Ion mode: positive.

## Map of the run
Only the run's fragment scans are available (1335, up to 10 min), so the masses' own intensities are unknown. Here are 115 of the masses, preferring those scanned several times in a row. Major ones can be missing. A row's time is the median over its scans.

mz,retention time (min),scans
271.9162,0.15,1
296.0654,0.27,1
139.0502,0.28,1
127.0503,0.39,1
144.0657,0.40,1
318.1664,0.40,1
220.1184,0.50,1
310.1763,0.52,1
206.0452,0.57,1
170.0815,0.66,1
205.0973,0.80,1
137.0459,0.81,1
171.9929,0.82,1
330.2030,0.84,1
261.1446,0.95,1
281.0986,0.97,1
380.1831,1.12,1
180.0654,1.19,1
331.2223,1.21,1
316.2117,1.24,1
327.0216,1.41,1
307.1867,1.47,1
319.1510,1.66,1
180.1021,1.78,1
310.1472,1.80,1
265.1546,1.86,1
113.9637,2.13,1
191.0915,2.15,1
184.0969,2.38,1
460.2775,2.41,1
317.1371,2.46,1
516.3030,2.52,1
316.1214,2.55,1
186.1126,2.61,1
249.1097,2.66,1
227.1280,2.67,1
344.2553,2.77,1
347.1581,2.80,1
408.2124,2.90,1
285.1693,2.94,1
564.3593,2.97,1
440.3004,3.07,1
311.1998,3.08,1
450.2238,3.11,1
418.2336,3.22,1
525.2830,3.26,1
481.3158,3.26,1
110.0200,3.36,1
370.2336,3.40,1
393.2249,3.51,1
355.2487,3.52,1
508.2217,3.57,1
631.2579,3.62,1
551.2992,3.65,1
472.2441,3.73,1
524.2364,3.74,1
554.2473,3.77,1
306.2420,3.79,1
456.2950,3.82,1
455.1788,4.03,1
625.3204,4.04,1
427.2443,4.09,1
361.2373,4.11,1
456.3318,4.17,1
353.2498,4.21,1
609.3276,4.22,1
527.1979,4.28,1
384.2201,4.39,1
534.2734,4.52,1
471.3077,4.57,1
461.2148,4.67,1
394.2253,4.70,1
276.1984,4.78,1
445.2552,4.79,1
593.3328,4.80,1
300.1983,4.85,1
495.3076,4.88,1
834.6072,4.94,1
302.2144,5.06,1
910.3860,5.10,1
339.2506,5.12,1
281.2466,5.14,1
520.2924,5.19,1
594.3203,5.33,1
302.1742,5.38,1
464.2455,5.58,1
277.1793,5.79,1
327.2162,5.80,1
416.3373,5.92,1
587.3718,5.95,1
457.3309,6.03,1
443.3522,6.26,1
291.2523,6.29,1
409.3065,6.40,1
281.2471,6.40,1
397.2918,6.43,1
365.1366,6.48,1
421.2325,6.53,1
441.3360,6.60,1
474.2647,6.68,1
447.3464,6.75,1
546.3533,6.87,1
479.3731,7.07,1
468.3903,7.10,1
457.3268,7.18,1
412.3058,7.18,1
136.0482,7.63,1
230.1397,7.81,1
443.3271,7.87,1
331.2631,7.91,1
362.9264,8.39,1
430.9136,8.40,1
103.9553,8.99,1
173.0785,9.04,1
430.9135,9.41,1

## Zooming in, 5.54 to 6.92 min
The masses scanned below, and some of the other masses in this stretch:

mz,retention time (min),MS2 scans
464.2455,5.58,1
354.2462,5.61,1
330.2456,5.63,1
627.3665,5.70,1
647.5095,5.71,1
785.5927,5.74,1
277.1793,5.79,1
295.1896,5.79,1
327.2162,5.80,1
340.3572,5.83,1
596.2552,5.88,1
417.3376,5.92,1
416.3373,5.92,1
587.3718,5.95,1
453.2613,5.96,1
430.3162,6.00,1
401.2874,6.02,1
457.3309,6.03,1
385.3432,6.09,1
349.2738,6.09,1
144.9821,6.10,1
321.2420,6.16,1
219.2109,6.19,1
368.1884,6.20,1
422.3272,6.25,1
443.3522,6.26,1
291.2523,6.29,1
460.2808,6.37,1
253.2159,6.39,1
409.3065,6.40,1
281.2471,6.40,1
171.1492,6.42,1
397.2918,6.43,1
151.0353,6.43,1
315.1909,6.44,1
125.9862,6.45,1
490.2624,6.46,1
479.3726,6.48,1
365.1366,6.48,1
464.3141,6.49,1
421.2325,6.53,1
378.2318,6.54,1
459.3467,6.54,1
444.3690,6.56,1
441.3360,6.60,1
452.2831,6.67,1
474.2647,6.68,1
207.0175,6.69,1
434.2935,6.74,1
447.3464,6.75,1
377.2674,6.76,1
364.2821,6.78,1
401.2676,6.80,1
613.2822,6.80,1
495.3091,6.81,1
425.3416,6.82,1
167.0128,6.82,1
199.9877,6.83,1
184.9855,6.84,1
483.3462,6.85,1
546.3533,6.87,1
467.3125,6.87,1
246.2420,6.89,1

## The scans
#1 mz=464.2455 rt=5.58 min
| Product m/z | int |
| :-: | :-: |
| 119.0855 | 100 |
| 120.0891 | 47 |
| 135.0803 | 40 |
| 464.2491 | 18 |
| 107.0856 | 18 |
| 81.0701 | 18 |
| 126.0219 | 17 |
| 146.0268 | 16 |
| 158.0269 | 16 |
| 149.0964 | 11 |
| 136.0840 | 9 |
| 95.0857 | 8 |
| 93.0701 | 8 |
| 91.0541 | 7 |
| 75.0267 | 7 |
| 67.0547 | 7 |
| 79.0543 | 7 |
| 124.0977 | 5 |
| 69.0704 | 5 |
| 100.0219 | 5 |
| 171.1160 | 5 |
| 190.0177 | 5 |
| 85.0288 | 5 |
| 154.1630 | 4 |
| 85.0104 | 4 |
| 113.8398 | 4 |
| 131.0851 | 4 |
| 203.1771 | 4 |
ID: Ion formula probably C23H39NNaO5S+. Another ion of the same compound would help confirm this. Confidence 0.56.

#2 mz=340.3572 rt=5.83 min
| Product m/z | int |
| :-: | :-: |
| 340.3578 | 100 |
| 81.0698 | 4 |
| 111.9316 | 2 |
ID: Ion formula probably C22H46NO+. Another ion of the same compound would help confirm this. Confidence 0.68.

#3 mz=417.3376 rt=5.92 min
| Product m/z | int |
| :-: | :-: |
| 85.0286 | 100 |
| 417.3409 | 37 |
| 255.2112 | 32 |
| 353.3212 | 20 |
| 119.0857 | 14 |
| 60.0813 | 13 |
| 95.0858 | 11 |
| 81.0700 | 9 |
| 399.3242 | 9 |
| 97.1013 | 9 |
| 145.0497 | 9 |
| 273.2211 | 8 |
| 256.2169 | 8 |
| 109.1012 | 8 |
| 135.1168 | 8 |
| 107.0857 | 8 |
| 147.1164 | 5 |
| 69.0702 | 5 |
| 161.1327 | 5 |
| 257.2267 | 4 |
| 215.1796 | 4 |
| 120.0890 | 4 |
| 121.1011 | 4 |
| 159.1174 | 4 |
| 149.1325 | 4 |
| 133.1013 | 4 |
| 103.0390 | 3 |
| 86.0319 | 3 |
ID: Ion formula probably C27H45O3+. Confidence 0.70.

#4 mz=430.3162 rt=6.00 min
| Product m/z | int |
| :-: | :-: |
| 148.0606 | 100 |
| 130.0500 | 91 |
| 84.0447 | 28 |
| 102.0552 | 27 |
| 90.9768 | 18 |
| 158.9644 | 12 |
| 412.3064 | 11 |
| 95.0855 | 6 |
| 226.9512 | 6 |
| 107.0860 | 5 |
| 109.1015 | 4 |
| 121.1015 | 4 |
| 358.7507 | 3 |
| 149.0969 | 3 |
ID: Fragments: 148.0606 C5H10NO4+, 130.0500 C5H8NO3+, 84.0447 C4H6NO+. [M+H]+ of C23H43NO6; a weak lead is 2-(12-hydroxyoctadecanoylamino)pentanedioic acid, CCCCCCC(O)CCCCCCCCCCC(=O)NC(CCC(=O)O)C(=O)O or something close to it. Confidence 0.53. Likely class: Carboxylic acids and derivatives.
Candidates for C23H43NO6 [M+H]+, with the chance of each:
- 2-(12-hydroxyoctadecanoylamino)pentanedioic acid, CCCCCCC(O)CCCCCCCCCCC(=O)NC(CCC(=O)O)C(=O)O 33%
- 3-hydroxyoctadecanoyl glutamic acid, CCCCCCCCCCCCCCCC(O)CC(=O)NC(CCC(=O)O)C(=O)O (in silico) 6%
- not listed 61%

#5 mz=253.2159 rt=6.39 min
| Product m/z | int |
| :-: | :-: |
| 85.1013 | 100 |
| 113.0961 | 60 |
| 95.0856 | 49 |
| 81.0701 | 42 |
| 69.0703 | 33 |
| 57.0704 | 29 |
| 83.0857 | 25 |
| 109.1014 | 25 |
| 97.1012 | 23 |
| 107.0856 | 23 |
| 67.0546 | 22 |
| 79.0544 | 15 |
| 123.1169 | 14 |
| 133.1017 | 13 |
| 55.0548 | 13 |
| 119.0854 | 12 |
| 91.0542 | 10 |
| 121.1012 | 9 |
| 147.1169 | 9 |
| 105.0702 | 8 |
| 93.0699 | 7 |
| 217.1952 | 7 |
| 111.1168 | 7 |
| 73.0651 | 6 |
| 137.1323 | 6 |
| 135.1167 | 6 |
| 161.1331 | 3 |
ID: Fragments: 113.0961 C7H13O+, 95.0856 C7H11+, 85.1013 C6H13+, 81.0701 C6H9+. Tentatively 10-keto palmitic acid, CCCCCCC(=O)CCCCCCCCC(=O)O (C16H30O3, [M+H-H2O]+). Confidence 0.58. Likely class: Fatty Acyls.
Candidates for C16H30O3 [M+H-H2O]+, with the chance of each:
- 10-keto palmitic acid, CCCCCCC(=O)CCCCCCCCC(=O)O 58%
- not listed 42%

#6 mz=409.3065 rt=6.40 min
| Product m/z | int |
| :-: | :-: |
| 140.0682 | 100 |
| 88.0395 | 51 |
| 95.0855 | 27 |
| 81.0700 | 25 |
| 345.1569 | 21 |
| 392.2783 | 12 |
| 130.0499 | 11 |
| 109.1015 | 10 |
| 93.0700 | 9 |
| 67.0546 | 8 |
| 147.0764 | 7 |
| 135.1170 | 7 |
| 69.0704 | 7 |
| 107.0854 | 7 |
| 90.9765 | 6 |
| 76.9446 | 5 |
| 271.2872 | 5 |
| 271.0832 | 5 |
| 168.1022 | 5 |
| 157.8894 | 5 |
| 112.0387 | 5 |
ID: Fragments: 392.2783 C23H38NO4+, 95.0855 C7H11+, 88.0395 C3H6NO2+, 81.0700 C6H9+. Ion formula probably C23H41N2O4+. Confidence 0.70.

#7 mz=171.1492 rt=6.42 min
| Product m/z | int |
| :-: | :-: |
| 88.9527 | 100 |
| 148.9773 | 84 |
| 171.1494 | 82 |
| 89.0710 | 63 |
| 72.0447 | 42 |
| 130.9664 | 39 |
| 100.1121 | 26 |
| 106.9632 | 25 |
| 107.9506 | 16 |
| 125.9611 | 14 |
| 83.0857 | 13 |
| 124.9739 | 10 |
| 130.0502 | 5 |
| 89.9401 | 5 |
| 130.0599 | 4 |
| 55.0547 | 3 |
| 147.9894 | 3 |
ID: Fragments: 100.1121 C6H14N+, 89.0710 C3H9N2O+, 83.0857 C6H11+, 72.0447 C3H6NO+. Ion C9H19N2O+, likely [M+H]+ of C9H18N2O; structure open. Some main peaks are unassigned, so the spectrum may be mixed.

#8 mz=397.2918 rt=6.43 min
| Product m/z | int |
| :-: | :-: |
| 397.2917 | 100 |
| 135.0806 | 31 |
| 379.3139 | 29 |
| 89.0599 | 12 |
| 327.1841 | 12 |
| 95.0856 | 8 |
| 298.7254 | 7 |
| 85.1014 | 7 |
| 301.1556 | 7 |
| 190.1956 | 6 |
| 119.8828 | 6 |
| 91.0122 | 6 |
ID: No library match. Formula: undetermined. Low-mass fragments fit 135.0806 C9H11O+, 95.0856 C7H11+, 89.0599 C4H9O2+, 85.1014 C6H13+.

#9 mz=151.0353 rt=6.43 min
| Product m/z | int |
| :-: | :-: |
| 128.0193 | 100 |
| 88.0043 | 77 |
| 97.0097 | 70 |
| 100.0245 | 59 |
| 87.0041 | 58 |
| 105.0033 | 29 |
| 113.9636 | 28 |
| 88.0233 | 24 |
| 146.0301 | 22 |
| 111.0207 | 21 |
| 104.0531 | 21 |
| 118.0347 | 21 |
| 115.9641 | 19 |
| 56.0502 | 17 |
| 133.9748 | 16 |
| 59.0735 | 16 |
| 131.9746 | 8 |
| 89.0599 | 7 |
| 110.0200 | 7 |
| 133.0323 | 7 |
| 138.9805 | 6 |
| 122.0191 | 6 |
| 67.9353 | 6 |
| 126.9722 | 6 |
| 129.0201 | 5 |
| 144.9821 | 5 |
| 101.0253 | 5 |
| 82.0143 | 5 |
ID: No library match. Formula: undetermined.

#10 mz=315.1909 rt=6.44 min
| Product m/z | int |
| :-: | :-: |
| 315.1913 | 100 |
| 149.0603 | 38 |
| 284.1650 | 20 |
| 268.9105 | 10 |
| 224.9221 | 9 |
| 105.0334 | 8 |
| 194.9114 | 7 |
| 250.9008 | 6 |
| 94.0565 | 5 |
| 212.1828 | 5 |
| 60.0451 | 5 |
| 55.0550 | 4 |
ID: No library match. Formula: undetermined. Low-mass fragments fit 60.0451 C2H6NO+, 55.0550 C4H7+.

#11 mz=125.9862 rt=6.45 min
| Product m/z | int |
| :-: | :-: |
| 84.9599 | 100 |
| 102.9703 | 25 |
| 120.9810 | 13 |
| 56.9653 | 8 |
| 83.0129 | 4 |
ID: Probably not a sample metabolite as such: calcium adduct ion, CaC3H4NO2+. Confidence 0.65.

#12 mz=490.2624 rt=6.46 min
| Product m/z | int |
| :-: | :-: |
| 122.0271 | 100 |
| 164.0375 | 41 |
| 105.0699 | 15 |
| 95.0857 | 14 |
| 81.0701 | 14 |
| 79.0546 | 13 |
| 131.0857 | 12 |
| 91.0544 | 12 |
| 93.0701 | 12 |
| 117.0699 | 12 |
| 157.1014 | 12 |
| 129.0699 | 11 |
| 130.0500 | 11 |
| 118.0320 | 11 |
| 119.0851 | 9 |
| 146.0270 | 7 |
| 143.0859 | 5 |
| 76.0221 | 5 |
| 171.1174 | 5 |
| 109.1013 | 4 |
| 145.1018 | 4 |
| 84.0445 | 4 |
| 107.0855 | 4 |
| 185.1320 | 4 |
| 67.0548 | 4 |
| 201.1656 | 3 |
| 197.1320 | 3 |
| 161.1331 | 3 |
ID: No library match. Tentative formulas, best first: C27H40NO5S+, score 0.82. If C27H40NO5S+: peaks explained: 164.0375 C5H10NO3S+, 122.0271 C3H8NO2S+, 105.0699 C8H9+.

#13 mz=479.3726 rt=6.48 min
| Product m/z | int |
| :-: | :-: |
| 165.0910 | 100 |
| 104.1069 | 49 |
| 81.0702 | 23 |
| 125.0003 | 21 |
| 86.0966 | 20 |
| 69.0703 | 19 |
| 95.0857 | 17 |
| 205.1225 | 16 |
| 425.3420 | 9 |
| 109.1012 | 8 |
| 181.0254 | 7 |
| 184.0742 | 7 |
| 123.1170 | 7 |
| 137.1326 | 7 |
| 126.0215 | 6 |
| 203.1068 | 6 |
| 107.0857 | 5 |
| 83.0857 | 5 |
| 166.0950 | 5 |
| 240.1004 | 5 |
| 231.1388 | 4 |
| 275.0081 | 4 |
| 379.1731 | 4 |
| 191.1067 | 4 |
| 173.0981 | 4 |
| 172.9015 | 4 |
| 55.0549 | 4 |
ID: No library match. Formula: undetermined. Low-mass fragments fit 104.1069 C5H14NO+, 95.0857 C7H11+, 86.0966 C5H12N+, 81.0702 C6H9+, 69.0703 C5H9+.

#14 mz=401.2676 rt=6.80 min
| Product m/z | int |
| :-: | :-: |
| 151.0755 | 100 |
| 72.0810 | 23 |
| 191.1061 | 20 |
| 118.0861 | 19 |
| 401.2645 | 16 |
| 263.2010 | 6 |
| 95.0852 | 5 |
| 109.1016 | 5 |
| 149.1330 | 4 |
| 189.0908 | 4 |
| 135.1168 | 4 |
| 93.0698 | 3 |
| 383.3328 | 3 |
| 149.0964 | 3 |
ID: Fragment formulas: 263.2010 C17H27O2+, 191.1061 C12H15O2+, 151.0755 C9H11O2+, 95.0852 C7H11+. Ion C25H37O4+, likely [M+H]+ of C25H36O4; structure open. Confidence 0.90.
Candidates for C25H36O4 [M+H]+, with the chance of each:
- 11'-carboxy-gamma-tocotrienol, CC(=CCCC1(C)CCc2cc(O)c(C)c(C)c2O1)CCC=C(C)CCC(=O)O 44%
- COc1cc(C)c2c(c1)CCC(C)(CCC=C(C)CCC=C(C)CCC(=O)O)O2 (in silico) 4%
- not listed 52%

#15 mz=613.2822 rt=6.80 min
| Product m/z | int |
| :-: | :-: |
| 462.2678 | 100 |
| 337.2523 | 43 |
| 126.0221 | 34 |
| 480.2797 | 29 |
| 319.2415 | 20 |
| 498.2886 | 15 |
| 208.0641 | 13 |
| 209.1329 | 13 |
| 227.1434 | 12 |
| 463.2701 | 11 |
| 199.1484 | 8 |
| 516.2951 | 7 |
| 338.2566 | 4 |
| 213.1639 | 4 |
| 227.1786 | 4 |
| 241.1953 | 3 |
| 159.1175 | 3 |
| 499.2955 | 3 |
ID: Fragment formulas: 227.1434 C16H19O+, 208.0641 C7H14NO4S+, 126.0221 C2H8NO3S+. Composition C26H49N2O10S2+; not identified further. Confidence 0.99. Likely class: Steroids and steroid derivatives.

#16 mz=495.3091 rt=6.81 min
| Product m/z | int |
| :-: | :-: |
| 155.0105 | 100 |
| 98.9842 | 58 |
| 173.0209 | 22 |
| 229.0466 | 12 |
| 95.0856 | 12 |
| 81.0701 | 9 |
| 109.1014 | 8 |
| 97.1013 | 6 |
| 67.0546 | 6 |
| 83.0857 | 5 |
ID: Assigned ions: 173.0209 C3H10O6P+, 155.0105 C3H8O5P+, 98.9842 H4O4P+. Ion C24H48O8P+, likely [M+H]+ of C24H47O8P; structure open. Confidence 0.99. Likely class: Glycerophospholipids.

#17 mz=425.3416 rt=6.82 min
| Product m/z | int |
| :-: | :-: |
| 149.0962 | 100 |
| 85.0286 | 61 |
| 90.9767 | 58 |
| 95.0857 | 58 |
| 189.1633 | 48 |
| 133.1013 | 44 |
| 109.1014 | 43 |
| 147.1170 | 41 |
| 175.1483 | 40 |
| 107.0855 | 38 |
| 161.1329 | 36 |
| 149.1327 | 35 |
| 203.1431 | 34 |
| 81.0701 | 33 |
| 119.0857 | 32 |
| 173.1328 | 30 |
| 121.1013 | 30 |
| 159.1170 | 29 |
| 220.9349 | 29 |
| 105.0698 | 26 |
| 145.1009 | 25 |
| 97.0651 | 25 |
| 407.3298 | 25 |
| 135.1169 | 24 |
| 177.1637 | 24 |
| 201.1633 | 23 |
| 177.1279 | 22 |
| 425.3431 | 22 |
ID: Fragment formulas: 189.1633 C14H21+, 149.0962 C10H13O+, 95.0857 C7H11+, 85.0286 C4H5O2+. Ion formula probably C29H45O2+. Confidence 0.50.

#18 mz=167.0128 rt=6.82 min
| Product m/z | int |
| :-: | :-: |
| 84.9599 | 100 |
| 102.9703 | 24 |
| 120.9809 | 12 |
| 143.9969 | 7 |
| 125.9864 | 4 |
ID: Likely inorganic or metal-containing ion. Confidence 0.80.

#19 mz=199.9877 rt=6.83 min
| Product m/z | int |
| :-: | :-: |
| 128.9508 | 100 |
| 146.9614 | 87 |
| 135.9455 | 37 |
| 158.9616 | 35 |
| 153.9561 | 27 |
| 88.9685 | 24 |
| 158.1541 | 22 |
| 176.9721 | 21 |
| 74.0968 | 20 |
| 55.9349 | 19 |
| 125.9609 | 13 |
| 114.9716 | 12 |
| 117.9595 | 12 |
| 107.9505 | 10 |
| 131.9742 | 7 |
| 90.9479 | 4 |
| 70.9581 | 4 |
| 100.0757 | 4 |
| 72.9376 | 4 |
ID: Likely inorganic or metal-containing ion. Confidence 0.80.

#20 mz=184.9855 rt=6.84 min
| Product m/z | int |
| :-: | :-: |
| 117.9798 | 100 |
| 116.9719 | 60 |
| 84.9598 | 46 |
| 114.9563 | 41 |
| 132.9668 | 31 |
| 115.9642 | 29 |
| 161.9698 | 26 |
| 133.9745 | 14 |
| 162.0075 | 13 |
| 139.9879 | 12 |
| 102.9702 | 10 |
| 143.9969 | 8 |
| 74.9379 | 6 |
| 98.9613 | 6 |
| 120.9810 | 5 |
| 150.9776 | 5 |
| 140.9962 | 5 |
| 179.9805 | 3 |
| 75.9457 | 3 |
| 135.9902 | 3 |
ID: Likely inorganic or metal-containing ion. Confidence 0.80.

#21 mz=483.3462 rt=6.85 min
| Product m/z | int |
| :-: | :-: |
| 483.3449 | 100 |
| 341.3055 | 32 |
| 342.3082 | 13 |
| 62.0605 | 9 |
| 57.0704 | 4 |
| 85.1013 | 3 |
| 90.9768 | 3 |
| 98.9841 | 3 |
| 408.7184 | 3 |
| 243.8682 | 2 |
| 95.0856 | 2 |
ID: Ion formula probably C31H47O4+. This scan alone may not settle the call. Confidence 0.69.

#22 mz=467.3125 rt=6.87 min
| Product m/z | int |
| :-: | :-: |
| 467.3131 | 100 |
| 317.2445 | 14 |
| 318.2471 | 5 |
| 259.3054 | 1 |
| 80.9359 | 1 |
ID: Ion formula probably C28H44NaO4+. This scan alone may not settle the call. Confidence 0.69.

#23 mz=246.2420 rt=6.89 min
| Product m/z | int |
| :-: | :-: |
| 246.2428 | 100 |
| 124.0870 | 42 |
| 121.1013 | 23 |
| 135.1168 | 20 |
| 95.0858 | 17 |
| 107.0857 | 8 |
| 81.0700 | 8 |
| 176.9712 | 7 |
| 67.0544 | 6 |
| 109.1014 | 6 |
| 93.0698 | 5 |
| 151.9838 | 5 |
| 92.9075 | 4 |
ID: Ion formula probably C14H32NO2+. This scan alone may not settle the call. Confidence 0.83.

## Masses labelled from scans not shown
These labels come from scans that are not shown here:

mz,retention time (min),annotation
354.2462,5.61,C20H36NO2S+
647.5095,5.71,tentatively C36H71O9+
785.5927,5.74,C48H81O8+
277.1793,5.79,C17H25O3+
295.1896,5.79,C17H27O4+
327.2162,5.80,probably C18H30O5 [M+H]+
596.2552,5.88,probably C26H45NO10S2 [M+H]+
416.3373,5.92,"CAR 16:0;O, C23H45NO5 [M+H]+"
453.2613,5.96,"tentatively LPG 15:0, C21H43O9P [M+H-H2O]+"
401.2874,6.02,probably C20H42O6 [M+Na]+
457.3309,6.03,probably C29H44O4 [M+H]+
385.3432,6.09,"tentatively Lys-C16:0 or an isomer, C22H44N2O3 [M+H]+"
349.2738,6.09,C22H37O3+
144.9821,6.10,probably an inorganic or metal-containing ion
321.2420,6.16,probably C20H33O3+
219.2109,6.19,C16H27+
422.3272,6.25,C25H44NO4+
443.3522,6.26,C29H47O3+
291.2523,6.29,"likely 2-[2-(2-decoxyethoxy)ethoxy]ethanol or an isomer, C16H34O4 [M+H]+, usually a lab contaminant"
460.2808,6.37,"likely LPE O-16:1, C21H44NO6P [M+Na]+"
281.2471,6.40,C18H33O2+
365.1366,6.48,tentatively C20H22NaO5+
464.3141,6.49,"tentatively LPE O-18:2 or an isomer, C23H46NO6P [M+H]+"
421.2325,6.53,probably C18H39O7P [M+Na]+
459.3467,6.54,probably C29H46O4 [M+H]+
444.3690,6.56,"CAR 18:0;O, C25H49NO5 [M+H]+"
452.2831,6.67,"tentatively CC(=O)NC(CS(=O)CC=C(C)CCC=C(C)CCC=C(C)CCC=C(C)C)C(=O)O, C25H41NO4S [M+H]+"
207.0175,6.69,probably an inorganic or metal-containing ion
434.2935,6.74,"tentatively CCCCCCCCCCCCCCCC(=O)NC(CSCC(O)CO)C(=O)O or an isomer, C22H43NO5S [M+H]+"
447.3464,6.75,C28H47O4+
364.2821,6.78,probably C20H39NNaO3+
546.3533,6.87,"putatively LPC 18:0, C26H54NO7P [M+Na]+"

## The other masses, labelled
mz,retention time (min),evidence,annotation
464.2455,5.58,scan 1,tentatively C23H39NNaO5S+
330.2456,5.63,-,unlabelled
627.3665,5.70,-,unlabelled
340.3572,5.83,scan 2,tentatively C22H46NO+
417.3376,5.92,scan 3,tentatively C27H45O3+
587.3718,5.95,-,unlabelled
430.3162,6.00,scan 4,"tentatively 2-(12-hydroxyoctadecanoylamino)pentanedioic acid or an isomer, C23H43NO6 [M+H]+"
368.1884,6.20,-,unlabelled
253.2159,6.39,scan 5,"tentatively 10-keto palmitic acid, C16H30O3 [M+H-H2O]+"
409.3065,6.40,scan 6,tentatively C23H41N2O4+
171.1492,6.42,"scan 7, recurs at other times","probably C9H18N2O [M+H]+ (the spectrum may be mixed) (perhaps background, or a peak's tail)"
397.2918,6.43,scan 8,unlabelled
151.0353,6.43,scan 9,unlabelled
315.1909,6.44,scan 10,unlabelled
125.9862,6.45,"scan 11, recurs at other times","probably a calcium adduct ion (perhaps background, or a peak's tail)"
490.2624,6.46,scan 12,unlabelled
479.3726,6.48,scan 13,unlabelled
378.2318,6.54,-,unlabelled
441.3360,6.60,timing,probably [M+H-H2O]+ of the molecule that gives 459.3467 (C29H46O4)
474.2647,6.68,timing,probably [M+Na]+ of the molecule that gives 452.2831 (C25H41NO4S)
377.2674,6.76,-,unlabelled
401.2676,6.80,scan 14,probably C25H36O4 [M+H]+
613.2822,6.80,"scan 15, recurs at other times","C26H49N2O10S2+ (perhaps background, or a peak's tail)"
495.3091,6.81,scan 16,probably C24H47O8P [M+H]+
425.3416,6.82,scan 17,tentatively C29H45O2+
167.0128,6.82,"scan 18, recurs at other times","probably an inorganic or metal-containing ion (perhaps background, or a peak's tail)"
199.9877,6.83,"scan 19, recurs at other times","probably an inorganic or metal-containing ion (perhaps background, or a peak's tail)"
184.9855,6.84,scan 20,probably an inorganic or metal-containing ion
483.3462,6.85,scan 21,tentatively C31H47O4+
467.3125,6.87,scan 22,tentatively C28H44NaO4+
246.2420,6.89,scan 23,tentatively C14H32NO2+

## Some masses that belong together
- At 6.54 min, 2 masses probably come from one molecule, C29H46O4: 459.3467 [M+H]+ and 441.3360 [M+H-H2O]+.
- At 6.67 min, 2 masses probably come from one molecule, tentatively CC(=O)NC(CS(=O)CC=C(C)CCC=C(C)CCC=C(C)CCC=C(C)C)C(=O)O (C25H41NO4S): 452.2831 [M+H]+ and 474.2647 [M+Na]+.